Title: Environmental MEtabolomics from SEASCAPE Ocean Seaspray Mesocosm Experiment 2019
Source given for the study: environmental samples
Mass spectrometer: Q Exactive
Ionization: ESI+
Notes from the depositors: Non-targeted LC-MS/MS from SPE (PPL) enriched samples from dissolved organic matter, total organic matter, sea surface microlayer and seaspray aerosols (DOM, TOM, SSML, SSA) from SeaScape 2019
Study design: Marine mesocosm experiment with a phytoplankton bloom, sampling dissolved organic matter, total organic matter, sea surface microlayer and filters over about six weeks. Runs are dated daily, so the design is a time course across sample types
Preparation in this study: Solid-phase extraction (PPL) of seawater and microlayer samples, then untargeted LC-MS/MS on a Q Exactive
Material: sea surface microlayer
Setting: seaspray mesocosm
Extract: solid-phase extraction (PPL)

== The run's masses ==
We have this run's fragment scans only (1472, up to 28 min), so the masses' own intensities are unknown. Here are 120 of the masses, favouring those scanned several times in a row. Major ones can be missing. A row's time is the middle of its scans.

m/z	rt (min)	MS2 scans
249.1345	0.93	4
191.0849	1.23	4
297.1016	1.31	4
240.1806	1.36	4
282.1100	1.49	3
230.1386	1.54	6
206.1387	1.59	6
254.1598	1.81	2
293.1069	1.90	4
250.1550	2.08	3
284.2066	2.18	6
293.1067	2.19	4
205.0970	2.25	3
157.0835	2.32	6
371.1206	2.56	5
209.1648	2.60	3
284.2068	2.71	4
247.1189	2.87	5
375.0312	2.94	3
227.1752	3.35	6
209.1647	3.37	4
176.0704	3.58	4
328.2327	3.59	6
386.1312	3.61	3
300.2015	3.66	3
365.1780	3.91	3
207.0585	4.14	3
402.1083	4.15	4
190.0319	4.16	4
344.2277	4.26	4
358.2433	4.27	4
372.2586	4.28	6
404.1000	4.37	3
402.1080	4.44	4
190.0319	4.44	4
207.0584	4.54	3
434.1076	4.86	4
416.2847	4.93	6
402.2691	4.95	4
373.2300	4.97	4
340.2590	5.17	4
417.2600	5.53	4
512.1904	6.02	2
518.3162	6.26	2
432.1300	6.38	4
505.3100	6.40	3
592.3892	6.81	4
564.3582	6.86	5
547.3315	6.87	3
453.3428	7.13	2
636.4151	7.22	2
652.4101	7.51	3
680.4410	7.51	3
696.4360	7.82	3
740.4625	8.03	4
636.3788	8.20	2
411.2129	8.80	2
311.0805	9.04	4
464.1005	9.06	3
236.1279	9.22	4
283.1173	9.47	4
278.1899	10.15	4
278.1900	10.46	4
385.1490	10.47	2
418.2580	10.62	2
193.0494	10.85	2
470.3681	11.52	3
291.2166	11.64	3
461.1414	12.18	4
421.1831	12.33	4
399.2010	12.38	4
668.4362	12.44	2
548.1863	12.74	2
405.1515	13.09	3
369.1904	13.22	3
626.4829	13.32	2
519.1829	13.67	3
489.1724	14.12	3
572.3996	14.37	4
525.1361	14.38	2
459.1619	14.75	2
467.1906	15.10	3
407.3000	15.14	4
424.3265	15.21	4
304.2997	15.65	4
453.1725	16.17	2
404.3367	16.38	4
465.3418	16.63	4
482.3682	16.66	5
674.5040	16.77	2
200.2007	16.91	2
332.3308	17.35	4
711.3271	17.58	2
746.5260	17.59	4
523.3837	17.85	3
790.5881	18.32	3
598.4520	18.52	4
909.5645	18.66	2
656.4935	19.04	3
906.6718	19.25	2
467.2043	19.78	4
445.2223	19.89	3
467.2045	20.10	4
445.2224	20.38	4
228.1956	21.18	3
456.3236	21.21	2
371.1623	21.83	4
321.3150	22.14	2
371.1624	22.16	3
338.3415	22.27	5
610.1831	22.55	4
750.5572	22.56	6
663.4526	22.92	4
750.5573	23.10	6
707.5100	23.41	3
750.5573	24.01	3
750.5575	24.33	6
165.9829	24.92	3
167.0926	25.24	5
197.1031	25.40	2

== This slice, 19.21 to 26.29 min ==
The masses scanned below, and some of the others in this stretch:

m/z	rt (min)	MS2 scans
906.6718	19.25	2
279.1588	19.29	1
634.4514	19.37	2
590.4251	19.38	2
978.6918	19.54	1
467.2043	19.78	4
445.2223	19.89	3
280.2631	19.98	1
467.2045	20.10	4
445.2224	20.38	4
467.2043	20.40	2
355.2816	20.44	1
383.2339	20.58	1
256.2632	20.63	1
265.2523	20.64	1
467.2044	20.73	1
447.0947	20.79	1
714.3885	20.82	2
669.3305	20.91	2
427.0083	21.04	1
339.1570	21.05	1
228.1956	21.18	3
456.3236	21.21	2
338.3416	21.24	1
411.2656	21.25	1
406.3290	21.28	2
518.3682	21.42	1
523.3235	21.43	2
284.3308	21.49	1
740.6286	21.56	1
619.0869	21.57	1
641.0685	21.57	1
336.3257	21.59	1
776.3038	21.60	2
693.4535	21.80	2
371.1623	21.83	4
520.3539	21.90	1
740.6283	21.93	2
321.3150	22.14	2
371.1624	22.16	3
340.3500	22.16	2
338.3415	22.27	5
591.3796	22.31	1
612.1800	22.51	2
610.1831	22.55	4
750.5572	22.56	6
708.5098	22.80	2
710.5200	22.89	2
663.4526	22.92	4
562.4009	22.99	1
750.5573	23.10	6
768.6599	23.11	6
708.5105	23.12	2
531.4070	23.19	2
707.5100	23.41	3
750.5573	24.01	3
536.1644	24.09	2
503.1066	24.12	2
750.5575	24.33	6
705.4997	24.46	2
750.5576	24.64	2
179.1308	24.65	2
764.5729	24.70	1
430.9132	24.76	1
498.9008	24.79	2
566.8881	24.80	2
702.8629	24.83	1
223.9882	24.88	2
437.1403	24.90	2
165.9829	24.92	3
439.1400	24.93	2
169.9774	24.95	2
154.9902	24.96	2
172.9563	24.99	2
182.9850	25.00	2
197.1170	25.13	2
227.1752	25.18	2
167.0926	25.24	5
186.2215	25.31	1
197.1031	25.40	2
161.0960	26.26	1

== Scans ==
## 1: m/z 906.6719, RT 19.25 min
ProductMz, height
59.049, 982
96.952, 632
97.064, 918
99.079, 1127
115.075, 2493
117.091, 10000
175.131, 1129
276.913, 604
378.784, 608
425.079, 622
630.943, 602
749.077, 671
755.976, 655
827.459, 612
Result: Ion formula probably C45H96NO16+.
Chance of each structure for C45H92O16 [M+NH4]+: CC(O)COC(C)COC(C)COC(C)COC(C)COC(C)COC(C)COC(C)COC(C)COC(C)COC(C)COC(C)COC(C)COC(C)COC(C)CO (0.15); something else (0.85)
Annotated peaks: 59.049 = C3H7O+; 97.064 = C6H9O+; 99.079 = C6H11O+; 115.075 = C6H11O2+; 117.091 = C6H13O2+

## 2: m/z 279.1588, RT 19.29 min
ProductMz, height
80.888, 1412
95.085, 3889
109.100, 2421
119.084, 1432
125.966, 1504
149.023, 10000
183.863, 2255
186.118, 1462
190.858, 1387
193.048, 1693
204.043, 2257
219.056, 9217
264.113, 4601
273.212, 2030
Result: C16H23O4+; most likely C16H22O4 as [M+H]+. No structure assigned.

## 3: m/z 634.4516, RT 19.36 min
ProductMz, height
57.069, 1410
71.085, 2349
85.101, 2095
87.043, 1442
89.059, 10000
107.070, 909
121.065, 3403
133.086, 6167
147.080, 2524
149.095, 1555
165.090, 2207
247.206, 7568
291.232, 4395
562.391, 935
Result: Level 3: C33H60O10 | [M+NH4]+ | Nonoxynol-9 or isomer | CCCCCCCCCc1ccc(OCCOCCOCCOCCOCCOCCOCCOCCOCCO)cc1. Belongs to Benzenoids / Phenol ethers.
Annotated peaks: 57.069 = C4H9+; 71.085 = C5H11+; 85.101 = C6H13+; 87.043 = C4H7O2+; 89.059 = C4H9O2+; 107.070 = C4H11O3+; 121.065 = C8H9O+; 133.086 = C6H13O3+; 147.080 = C10H11O+; 149.095 = C10H13O+; 165.090 = C10H13O2+; 247.206 = C17H27O+; 291.232 = C19H31O2+

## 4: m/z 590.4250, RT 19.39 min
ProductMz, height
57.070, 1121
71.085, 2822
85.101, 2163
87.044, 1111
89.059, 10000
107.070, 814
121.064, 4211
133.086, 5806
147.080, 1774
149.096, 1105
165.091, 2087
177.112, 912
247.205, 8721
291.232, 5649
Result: Tentatively CCCCCCCCCc1ccc(OCCOCCOCCOCCOCCOCCOCCOCCO)cc1 or a related isomer (C31H56O9, [M+NH4]+). Class: Phenol ethers.
Chance of each structure for C31H56O9 [M+NH4]+: CCCCCCCCCc1ccc(OCCOCCOCCOCCOCCOCCOCCOCCO)cc1 (0.42); CCCCCCC(C)(C)c1ccc(OCCOCCOCCOCCOCCOCCOCCOCCO)cc1 (0.07); CCC(C)CCC(CC)c1ccc(OCCOCCOCCOCCOCCOCCOCCOCCO)cc1 (0.03); something else (0.48)
Annotated peaks: 57.070 = C4H9+; 71.085 = C5H11+; 85.101 = C6H13+; 87.044 = C4H7O2+; 107.070 = C4H11O3+; 121.064 = C8H9O+; 147.080 = C10H11O+; 149.096 = C10H13O+; 165.091 = C10H13O2+; 247.205 = C17H27O+; 291.232 = C19H31O2+

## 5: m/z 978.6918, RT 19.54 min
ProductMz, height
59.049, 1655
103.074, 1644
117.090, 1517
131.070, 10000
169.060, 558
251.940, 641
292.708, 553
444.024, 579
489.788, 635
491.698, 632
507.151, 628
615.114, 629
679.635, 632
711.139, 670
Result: Small ions: 169.060 C7H9N2O3+, 131.070 C6H11O3+, 59.049 C3H7O+. No confident formula. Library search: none.

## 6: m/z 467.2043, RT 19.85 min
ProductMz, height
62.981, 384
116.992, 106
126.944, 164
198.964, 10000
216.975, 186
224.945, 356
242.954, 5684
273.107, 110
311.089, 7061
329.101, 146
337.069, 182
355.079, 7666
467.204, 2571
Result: Formula candidates: C19H35N2O9S+, score 0.17. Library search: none.

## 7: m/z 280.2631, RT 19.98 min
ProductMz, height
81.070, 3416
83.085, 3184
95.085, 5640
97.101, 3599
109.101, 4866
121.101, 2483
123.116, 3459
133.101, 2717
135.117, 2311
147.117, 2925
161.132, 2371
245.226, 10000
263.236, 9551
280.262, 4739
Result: Probably FA 18:2 amide, C18H33NO, as [M+H]+.
Annotated peaks: 81.070 = C6H9+; 83.085 = C6H11+; 95.085 = C7H11+; 97.101 = C7H13+; 109.101 = C8H13+; 121.101 = C9H13+; 123.116 = C9H15+; 133.101 = C10H13+; 135.117 = C10H15+; 147.117 = C11H15+; 245.226 = C18H29+ (H2O + NH3 lost); 263.236 = C18H31O+ (NH3 lost); 280.262 = C18H34NO+ precursor

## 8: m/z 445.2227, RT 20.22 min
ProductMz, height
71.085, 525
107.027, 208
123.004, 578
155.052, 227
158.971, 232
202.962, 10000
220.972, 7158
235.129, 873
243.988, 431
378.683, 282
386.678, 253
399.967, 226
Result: [M+Na]+ of C20H38O7S, probably Docusate, CCCCC(CC)COC(=O)CC(C(=O)OCC(CC)CCCC)S(=O)(=O)O. Class: Fatty Acyls.
Chance of each structure for C20H38O7S [M+Na]+: Docusate, CCCCC(CC)COC(=O)CC(C(=O)OCC(CC)CCCC)S(=O)(=O)O (0.71); something else (0.29)
Annotated peaks: 71.085 = C5H11+; 123.004 = C4H4NaO3+; 202.962 = C4H4NaO6S+; 220.972 = C4H6NaO7S+; 235.129 = C12H20NaO3+

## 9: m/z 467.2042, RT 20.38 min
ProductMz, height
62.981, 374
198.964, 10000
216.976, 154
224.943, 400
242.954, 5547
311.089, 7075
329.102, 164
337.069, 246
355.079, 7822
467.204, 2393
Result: Appears at about the same time as scan 8, and the two masses fit one molecule, C20H38O7S, as [M+Na]+ there and [M+2Na-H]+ here. Without that clue: Formula candidates: C19H35N2O9S+, score 0.12. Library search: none.

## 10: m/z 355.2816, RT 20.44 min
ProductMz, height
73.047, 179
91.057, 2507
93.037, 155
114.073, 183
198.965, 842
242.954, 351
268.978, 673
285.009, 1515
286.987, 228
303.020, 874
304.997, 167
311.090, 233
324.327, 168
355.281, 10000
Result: Composition C19H40NaO4+; not identified further. This ion alone may not settle the call.

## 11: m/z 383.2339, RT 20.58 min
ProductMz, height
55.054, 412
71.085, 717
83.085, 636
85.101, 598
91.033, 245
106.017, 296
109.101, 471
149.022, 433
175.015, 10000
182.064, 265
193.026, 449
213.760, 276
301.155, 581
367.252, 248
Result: Small ions: 85.101 C6H13+, 83.085 C6H11+, 71.085 C5H11+. Formula candidates: C21H36O4P+, score 0.40. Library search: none.

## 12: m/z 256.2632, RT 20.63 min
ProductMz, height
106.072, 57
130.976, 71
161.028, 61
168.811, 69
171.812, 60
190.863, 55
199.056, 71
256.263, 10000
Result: Ion formula probably C16H34NO+.

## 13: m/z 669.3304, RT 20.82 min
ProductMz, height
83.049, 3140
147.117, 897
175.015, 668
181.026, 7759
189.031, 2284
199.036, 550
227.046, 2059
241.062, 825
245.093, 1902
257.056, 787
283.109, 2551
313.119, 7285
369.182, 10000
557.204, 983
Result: Small ions: 147.117 C11H15+, 83.049 C5H7O+. Formula candidates: C41H46N2NaO5+, score 0.19. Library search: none.

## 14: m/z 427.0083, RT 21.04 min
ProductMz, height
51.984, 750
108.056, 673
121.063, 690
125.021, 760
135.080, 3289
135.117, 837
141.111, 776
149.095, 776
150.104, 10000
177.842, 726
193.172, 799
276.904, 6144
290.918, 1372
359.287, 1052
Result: Small ions: 135.117 C10H15+, 135.080 C9H11O+. No confident formula. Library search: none.

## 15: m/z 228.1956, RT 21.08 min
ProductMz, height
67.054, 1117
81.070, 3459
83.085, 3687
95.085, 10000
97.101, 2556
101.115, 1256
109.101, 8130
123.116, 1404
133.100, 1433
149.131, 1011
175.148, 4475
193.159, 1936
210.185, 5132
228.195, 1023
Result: Composition C13H26NO2+; not identified further. Class: Fatty Acyls.
Annotated peaks: 67.054 = C5H7+; 81.070 = C6H9+; 83.085 = C6H11+; 95.085 = C7H11+; 97.101 = C7H13+; 109.101 = C8H13+; 123.116 = C9H15+; 133.100 = C10H13+; 149.131 = C11H17+; 175.148 = C13H19+ (2 H2O + NH3 lost); 193.159 = C13H21O+ (H2O + NH3 lost); 210.185 = C13H24NO+ (H2O lost); 228.195 = C13H26NO2+ precursor

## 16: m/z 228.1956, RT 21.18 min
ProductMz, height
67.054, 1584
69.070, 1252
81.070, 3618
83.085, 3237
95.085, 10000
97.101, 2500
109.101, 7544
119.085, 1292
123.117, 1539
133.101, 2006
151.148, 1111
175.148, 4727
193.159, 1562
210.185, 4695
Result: Composition C13H26NO2+; not identified further. Class: Fatty Acyls.
Annotated peaks: 67.054 = C5H7+; 69.070 = C5H9+; 81.070 = C6H9+; 83.085 = C6H11+; 95.085 = C7H11+; 97.101 = C7H13+; 109.101 = C8H13+; 119.085 = C9H11+; 123.117 = C9H15+; 133.101 = C10H13+; 151.148 = C11H19+ (C2H7NO2 lost); 175.148 = C13H19+ (2 H2O + NH3 lost); 193.159 = C13H21O+ (H2O + NH3 lost); 210.185 = C13H24NO+ (H2O lost)

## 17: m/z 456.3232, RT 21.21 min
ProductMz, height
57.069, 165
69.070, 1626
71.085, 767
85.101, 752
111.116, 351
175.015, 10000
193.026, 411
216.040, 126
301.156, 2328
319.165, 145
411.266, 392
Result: Small ions: 85.101 C6H13+, 71.085 C5H11+, 69.070 C5H9+. No confident formula. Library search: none.

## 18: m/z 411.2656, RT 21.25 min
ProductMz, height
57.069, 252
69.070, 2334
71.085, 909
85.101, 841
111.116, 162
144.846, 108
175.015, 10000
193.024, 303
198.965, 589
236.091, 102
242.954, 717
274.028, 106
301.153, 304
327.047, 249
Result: Small ions: 85.101 C6H13+, 71.085 C5H11+, 69.070 C5H9+. Formula candidates: C23H40O4P+, score 0.40. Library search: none.

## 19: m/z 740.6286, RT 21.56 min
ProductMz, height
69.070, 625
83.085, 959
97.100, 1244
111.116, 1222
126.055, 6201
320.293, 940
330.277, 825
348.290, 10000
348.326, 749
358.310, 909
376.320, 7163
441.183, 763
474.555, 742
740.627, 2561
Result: Small ions: 126.055 C6H8NO2+, 83.085 C6H11+, 69.070 C5H9+. No confident formula. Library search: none.

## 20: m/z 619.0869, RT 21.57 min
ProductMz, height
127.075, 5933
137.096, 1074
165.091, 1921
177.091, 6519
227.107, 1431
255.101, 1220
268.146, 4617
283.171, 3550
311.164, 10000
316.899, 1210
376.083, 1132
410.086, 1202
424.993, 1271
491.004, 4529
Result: Small ions: 165.091 C10H13O2+, 137.096 C9H13O+, 127.075 C7H11O2+. No confident formula. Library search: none.

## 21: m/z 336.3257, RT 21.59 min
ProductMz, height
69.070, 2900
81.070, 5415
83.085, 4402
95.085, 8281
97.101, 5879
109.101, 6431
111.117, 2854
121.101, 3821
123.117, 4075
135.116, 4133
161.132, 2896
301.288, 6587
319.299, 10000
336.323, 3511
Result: Tentatively the lipid FA 22:2 amide (C22H41NO, [M+H]+).
Annotated peaks: 69.070 = C5H9+; 81.070 = C6H9+; 83.085 = C6H11+; 95.085 = C7H11+; 97.101 = C7H13+; 109.101 = C8H13+; 111.117 = C8H15+; 121.101 = C9H13+; 123.117 = C9H15+; 135.116 = C10H15+; 161.132 = C12H17+; 301.288 = C22H37+ (H2O + NH3 lost); 319.299 = C22H39O+ (NH3 lost); 336.323 = C22H42NO+ precursor

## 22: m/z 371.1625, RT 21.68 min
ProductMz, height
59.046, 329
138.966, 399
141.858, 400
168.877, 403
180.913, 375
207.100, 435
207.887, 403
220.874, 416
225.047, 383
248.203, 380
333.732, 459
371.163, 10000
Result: Reads as siloxane background ion. This scan alone may not settle the call.

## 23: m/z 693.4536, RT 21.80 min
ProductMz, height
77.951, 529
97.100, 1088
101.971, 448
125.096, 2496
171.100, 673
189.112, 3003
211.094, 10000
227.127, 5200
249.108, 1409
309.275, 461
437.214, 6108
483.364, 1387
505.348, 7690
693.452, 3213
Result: Ion formula probably C37H66NaO10+.
Annotated peaks: 97.100 = C7H13+; 125.096 = C8H13O+; 171.100 = C7H16NaO3+; 189.112 = C9H17O4+; 211.094 = C9H16NaO4+; 227.127 = C12H19O4+; 309.275 = C18H38NaO2+; 437.214 = C21H34NaO8+; 483.364 = C26H52NaO6+; 505.348 = C28H50NaO6+; 693.452 = C37H66NaO10+ precursor

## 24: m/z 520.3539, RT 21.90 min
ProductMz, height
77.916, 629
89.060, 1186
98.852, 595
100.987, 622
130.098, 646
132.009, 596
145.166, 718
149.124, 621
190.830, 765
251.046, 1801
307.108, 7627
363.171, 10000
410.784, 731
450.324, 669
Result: [M+NH4]+ of C30H47O4P; best candidate, uncertain: bis(2,4-ditert-butylphenyl) ethyl phosphate, CCOP(=O)(Oc1ccc(C(C)(C)C)cc1C(C)(C)C)Oc1ccc(C(C)(C)C)cc1C(C)(C)C.
Chance of each structure for C30H47O4P [M+NH4]+: bis(2,4-ditert-butylphenyl) ethyl phosphate, CCOP(=O)(Oc1ccc(C(C)(C)C)cc1C(C)(C)C)Oc1ccc(C(C)(C)C)cc1C(C)(C)C (0.69); something else (0.31)
Annotated peaks: 251.046 = C12H12O4P+; 307.108 = C16H20O4P+; 363.171 = C20H28O4P+

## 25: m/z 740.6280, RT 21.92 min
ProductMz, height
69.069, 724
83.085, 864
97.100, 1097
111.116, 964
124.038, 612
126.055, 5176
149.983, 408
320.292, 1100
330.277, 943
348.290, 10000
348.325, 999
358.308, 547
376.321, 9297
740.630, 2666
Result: Small ions: 126.055 C6H8NO2+, 69.069 C5H9+. No confident formula. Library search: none.

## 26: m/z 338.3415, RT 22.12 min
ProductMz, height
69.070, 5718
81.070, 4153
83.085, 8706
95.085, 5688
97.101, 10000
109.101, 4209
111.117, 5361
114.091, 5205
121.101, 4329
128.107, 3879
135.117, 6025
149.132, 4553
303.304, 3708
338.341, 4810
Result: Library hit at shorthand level: FA 22:1 amide | C22H43NO | [M+H]+. The chain is known only by its carbons and double bonds. (fatty acid amide).
Annotated peaks: 69.070 = C5H9+; 81.070 = C6H9+; 83.085 = C6H11+; 95.085 = C7H11+; 97.101 = C7H13+; 109.101 = C8H13+; 111.117 = C8H15+; 114.091 = C6H12NO+; 121.101 = C9H13+; 128.107 = C7H14NO+; 135.117 = C10H15+; 149.132 = C11H17+; 303.304 = C22H39+ (H2O + NH3 lost); 338.341 = C22H44NO+ precursor

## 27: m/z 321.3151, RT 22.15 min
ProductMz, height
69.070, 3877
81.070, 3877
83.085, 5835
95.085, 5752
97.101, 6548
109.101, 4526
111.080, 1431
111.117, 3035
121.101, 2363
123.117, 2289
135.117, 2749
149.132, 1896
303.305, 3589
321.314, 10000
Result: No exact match. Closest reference: FA 18:1 ([M+H-H2O]+ 265.2526), shifted by +56.0626 (+C4H8). Ion formula C22H41O+. Probably C4H8 more (longer chain); the site is not known.
Annotated peaks: 69.070 = C5H9+; 81.070 = C6H9+; 83.085 = C6H11+; 95.085 = C7H11+; 97.101 = C7H13+; 109.101 = C8H13+; 111.080 = C7H11O+; 111.117 = C8H15+; 121.101 = C9H13+; 123.117 = C9H15+; 135.117 = C10H15+; 149.132 = C11H17+; 303.305 = C22H39+ (H2O lost); 321.314 = C22H41O+ precursor

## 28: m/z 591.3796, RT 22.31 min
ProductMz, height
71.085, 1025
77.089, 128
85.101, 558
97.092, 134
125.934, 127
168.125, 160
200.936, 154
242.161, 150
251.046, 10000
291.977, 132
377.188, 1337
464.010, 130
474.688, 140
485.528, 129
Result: Small ions: 85.101 C6H13+, 71.085 C5H11+. No confident formula. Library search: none.

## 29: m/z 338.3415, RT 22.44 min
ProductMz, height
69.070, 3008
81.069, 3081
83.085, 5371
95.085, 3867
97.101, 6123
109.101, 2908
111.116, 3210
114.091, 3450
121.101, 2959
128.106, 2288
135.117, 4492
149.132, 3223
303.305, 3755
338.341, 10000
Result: [M+H]+ of FA 22:1 amide, C22H43NO; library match, given at the level the spectrum supports. (fatty acid amide).
Annotated peaks: 69.070 = C5H9+; 81.069 = C6H9+; 83.085 = C6H11+; 95.085 = C7H11+; 97.101 = C7H13+; 109.101 = C8H13+; 111.116 = C8H15+; 114.091 = C6H12NO+; 121.101 = C9H13+; 128.106 = C7H14NO+; 135.117 = C10H15+; 149.132 = C11H17+; 303.305 = C22H39+ (H2O + NH3 lost); 338.341 = C22H44NO+ precursor

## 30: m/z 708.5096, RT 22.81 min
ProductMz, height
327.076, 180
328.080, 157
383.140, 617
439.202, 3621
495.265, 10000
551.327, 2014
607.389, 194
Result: Formula candidates: C46H66N3O3+, score 0.25. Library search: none.

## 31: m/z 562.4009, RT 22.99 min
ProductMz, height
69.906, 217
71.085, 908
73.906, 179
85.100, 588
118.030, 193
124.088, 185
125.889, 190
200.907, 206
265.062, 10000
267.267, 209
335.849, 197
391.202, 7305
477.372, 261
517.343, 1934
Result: Precursor loses C2H7N to 517.343. Small ions: 71.085 C5H11+. Formula candidates: C33H57NO4P+, score 0.43. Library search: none.

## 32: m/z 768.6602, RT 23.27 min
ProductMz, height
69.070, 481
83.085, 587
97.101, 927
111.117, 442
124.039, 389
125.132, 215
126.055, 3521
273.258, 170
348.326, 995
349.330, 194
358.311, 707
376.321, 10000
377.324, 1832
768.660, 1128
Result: Ion formula probably C48H86N3O4+.
Annotated peaks: 69.070 = C5H9+; 83.085 = C6H11+; 97.101 = C7H13+; 111.117 = C8H15+; 126.055 = C6H8NO2+; 348.326 = C23H42NO+; 358.311 = C24H40NO+; 376.321 = C24H42NO2+; 768.660 = C48H86N3O4+ precursor

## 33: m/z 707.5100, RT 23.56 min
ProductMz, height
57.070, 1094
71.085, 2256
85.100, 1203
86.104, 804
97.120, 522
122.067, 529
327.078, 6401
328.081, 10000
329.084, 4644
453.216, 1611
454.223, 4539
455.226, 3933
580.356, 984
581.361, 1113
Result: Small ions: 85.100 C6H13+, 71.085 C5H11+, 57.070 C4H9+. No confident formula. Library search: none.

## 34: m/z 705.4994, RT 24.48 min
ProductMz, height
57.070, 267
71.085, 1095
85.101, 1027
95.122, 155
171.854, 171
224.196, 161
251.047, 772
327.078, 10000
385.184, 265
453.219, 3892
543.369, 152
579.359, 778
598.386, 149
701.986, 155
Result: Ion formula probably C45H70O4P+. Class: Organic phosphoric acids and derivatives.
Chance of each structure for C45H69O4P [M+H]+: tris(2-nonylphenyl) phosphate, CCCCCCCCCc1ccccc1OP(=O)(Oc1ccccc1CCCCCCCCC)Oc1ccccc1CCCCCCCCC (0.09); tris[2-(7-methyloctyl)phenyl] phosphate, CC(C)CCCCCCc1ccccc1OP(=O)(Oc1ccccc1CCCCCCC(C)C)Oc1ccccc1CCCCCCC(C)C (0.07); tris(4-nonylphenyl) phosphate, CCCCCCCCCc1ccc(OP(=O)(Oc2ccc(CCCCCCCCC)cc2)Oc2ccc(CCCCCCCCC)cc2)cc1 (0.07); CCCCCCC(C)(C)c1ccc(OP(=O)(Oc2ccc(C(C)(C)CCCCCC)cc2)Oc2ccc(C(C)(C)CCCCCC)cc2)cc1 (in silico) (0.04); something else (0.73)
Annotated peaks: 71.085 = C5H11+; 85.101 = C6H13+; 251.047 = C12H12O4P+; 327.078 = C18H16O4P+; 453.219 = C27H34O4P+; 579.359 = C36H52O4P+

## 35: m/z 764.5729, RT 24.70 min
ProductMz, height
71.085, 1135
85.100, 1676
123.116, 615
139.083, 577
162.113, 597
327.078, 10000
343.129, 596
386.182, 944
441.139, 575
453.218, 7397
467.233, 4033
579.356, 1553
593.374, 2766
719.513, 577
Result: Small ions: 85.100 C6H13+, 71.085 C5H11+. No confident formula. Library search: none.

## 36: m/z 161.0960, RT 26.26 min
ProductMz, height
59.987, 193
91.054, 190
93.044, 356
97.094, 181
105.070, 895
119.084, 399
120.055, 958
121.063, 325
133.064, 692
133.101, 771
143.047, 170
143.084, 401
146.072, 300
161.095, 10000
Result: Composition C11H13O+; not identified further. This scan alone may not settle the call.
Annotated peaks: 91.054 = C7H7+ (C4H6O lost); 105.070 = C8H9+ (C3H4O lost); 119.084 = C9H11+ (C2H2O lost); 133.064 = C9H9O+ (C2H4 lost); 133.101 = C10H13+ (CO lost); 146.072 = C10H10O+•; 161.095 = C11H13O+ precursor

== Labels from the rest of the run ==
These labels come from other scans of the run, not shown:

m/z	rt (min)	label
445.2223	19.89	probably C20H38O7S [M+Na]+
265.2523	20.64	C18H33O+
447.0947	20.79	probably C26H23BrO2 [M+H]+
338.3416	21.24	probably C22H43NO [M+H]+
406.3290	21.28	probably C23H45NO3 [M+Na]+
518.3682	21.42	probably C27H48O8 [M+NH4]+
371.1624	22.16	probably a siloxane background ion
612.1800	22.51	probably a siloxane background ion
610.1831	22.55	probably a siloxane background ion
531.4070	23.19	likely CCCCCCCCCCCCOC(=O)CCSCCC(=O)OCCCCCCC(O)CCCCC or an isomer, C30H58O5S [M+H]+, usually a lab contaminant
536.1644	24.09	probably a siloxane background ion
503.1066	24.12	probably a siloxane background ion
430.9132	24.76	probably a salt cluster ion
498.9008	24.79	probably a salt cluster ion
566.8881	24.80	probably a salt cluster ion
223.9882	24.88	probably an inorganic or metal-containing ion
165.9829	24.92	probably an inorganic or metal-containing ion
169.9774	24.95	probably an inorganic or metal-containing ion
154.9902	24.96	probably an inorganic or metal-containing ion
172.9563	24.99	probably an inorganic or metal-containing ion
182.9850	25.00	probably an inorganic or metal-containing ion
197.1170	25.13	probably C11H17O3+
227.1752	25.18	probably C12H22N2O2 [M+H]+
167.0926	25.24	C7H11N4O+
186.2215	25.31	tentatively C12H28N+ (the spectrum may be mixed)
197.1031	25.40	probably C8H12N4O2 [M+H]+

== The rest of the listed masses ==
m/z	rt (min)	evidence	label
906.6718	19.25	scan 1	tentatively C45H96NO16+
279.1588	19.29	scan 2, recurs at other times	probably C16H22O4 [M+H]+ (perhaps background, or a peak's tail)
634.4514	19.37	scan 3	tentatively Nonoxynol-9 or an isomer, C33H60O10 [M+NH4]+, usually a lab contaminant
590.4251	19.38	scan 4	tentatively CCCCCCCCCc1ccc(OCCOCCOCCOCCOCCOCCOCCOCCO)cc1 or an isomer, C31H56O9 [M+NH4]+, usually a lab contaminant
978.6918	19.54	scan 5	no label
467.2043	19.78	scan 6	no label
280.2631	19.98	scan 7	likely FA 18:2 amide, C18H33NO [M+H]+
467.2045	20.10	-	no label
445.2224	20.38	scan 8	likely Docusate, C20H38O7S [M+Na]+, usually a lab contaminant
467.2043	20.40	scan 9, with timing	probably [M+2Na-H]+ of the molecule that gives 445.2224 (likely Docusate), usually a lab contaminant
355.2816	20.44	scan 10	probably C19H40NaO4+
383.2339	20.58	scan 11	no label
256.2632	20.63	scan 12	tentatively C16H34NO+
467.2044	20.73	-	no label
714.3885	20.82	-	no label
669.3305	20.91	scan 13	no label
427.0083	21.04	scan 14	no label
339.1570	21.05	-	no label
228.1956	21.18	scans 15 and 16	C13H26NO2+
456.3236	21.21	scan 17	no label
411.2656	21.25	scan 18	no label
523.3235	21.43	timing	probably [M+Na]+ of the molecule that gives 518.3682 (C27H48O8)
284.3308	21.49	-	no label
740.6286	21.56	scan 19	no label
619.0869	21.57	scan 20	no label
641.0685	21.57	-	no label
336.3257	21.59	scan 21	tentatively FA 22:2 amide, C22H41NO [M+H]+, usually a lab contaminant
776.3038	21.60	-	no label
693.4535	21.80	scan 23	tentatively C37H66NaO10+
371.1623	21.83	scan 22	probably a siloxane background ion
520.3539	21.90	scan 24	tentatively bis(2,4-ditert-butylphenyl) ethyl phosphate, C30H47O4P [M+NH4]+, usually a lab contaminant
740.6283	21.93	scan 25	no label
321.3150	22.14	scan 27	C22H41O+
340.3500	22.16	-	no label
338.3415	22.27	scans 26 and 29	putatively FA 22:1 amide, C22H43NO [M+H]+, usually a lab contaminant
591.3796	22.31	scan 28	no label
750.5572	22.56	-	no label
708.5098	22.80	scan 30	no label
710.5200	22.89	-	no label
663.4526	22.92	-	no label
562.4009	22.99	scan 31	no label
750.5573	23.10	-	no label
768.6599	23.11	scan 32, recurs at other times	tentatively C48H86N3O4+ (perhaps background, or a peak's tail)
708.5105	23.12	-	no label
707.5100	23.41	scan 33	no label
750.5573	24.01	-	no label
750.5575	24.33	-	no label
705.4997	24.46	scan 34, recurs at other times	tentatively C45H70O4P+ (perhaps background, or a peak's tail)
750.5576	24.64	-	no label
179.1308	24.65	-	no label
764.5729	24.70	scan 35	no label
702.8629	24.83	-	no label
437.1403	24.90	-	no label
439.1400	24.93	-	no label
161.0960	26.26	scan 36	probably C11H13O+

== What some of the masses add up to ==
- At 20.38 min, 2 masses probably come from one molecule, likely Docusate (C20H38O7S), usually a lab contaminant: 445.2224 [M+Na]+ and 467.2043 [M+2Na-H]+.
- At 21.42 min, 2 masses probably come from one molecule, C27H48O8: 518.3682 [M+NH4]+ and 523.3235 [M+Na]+.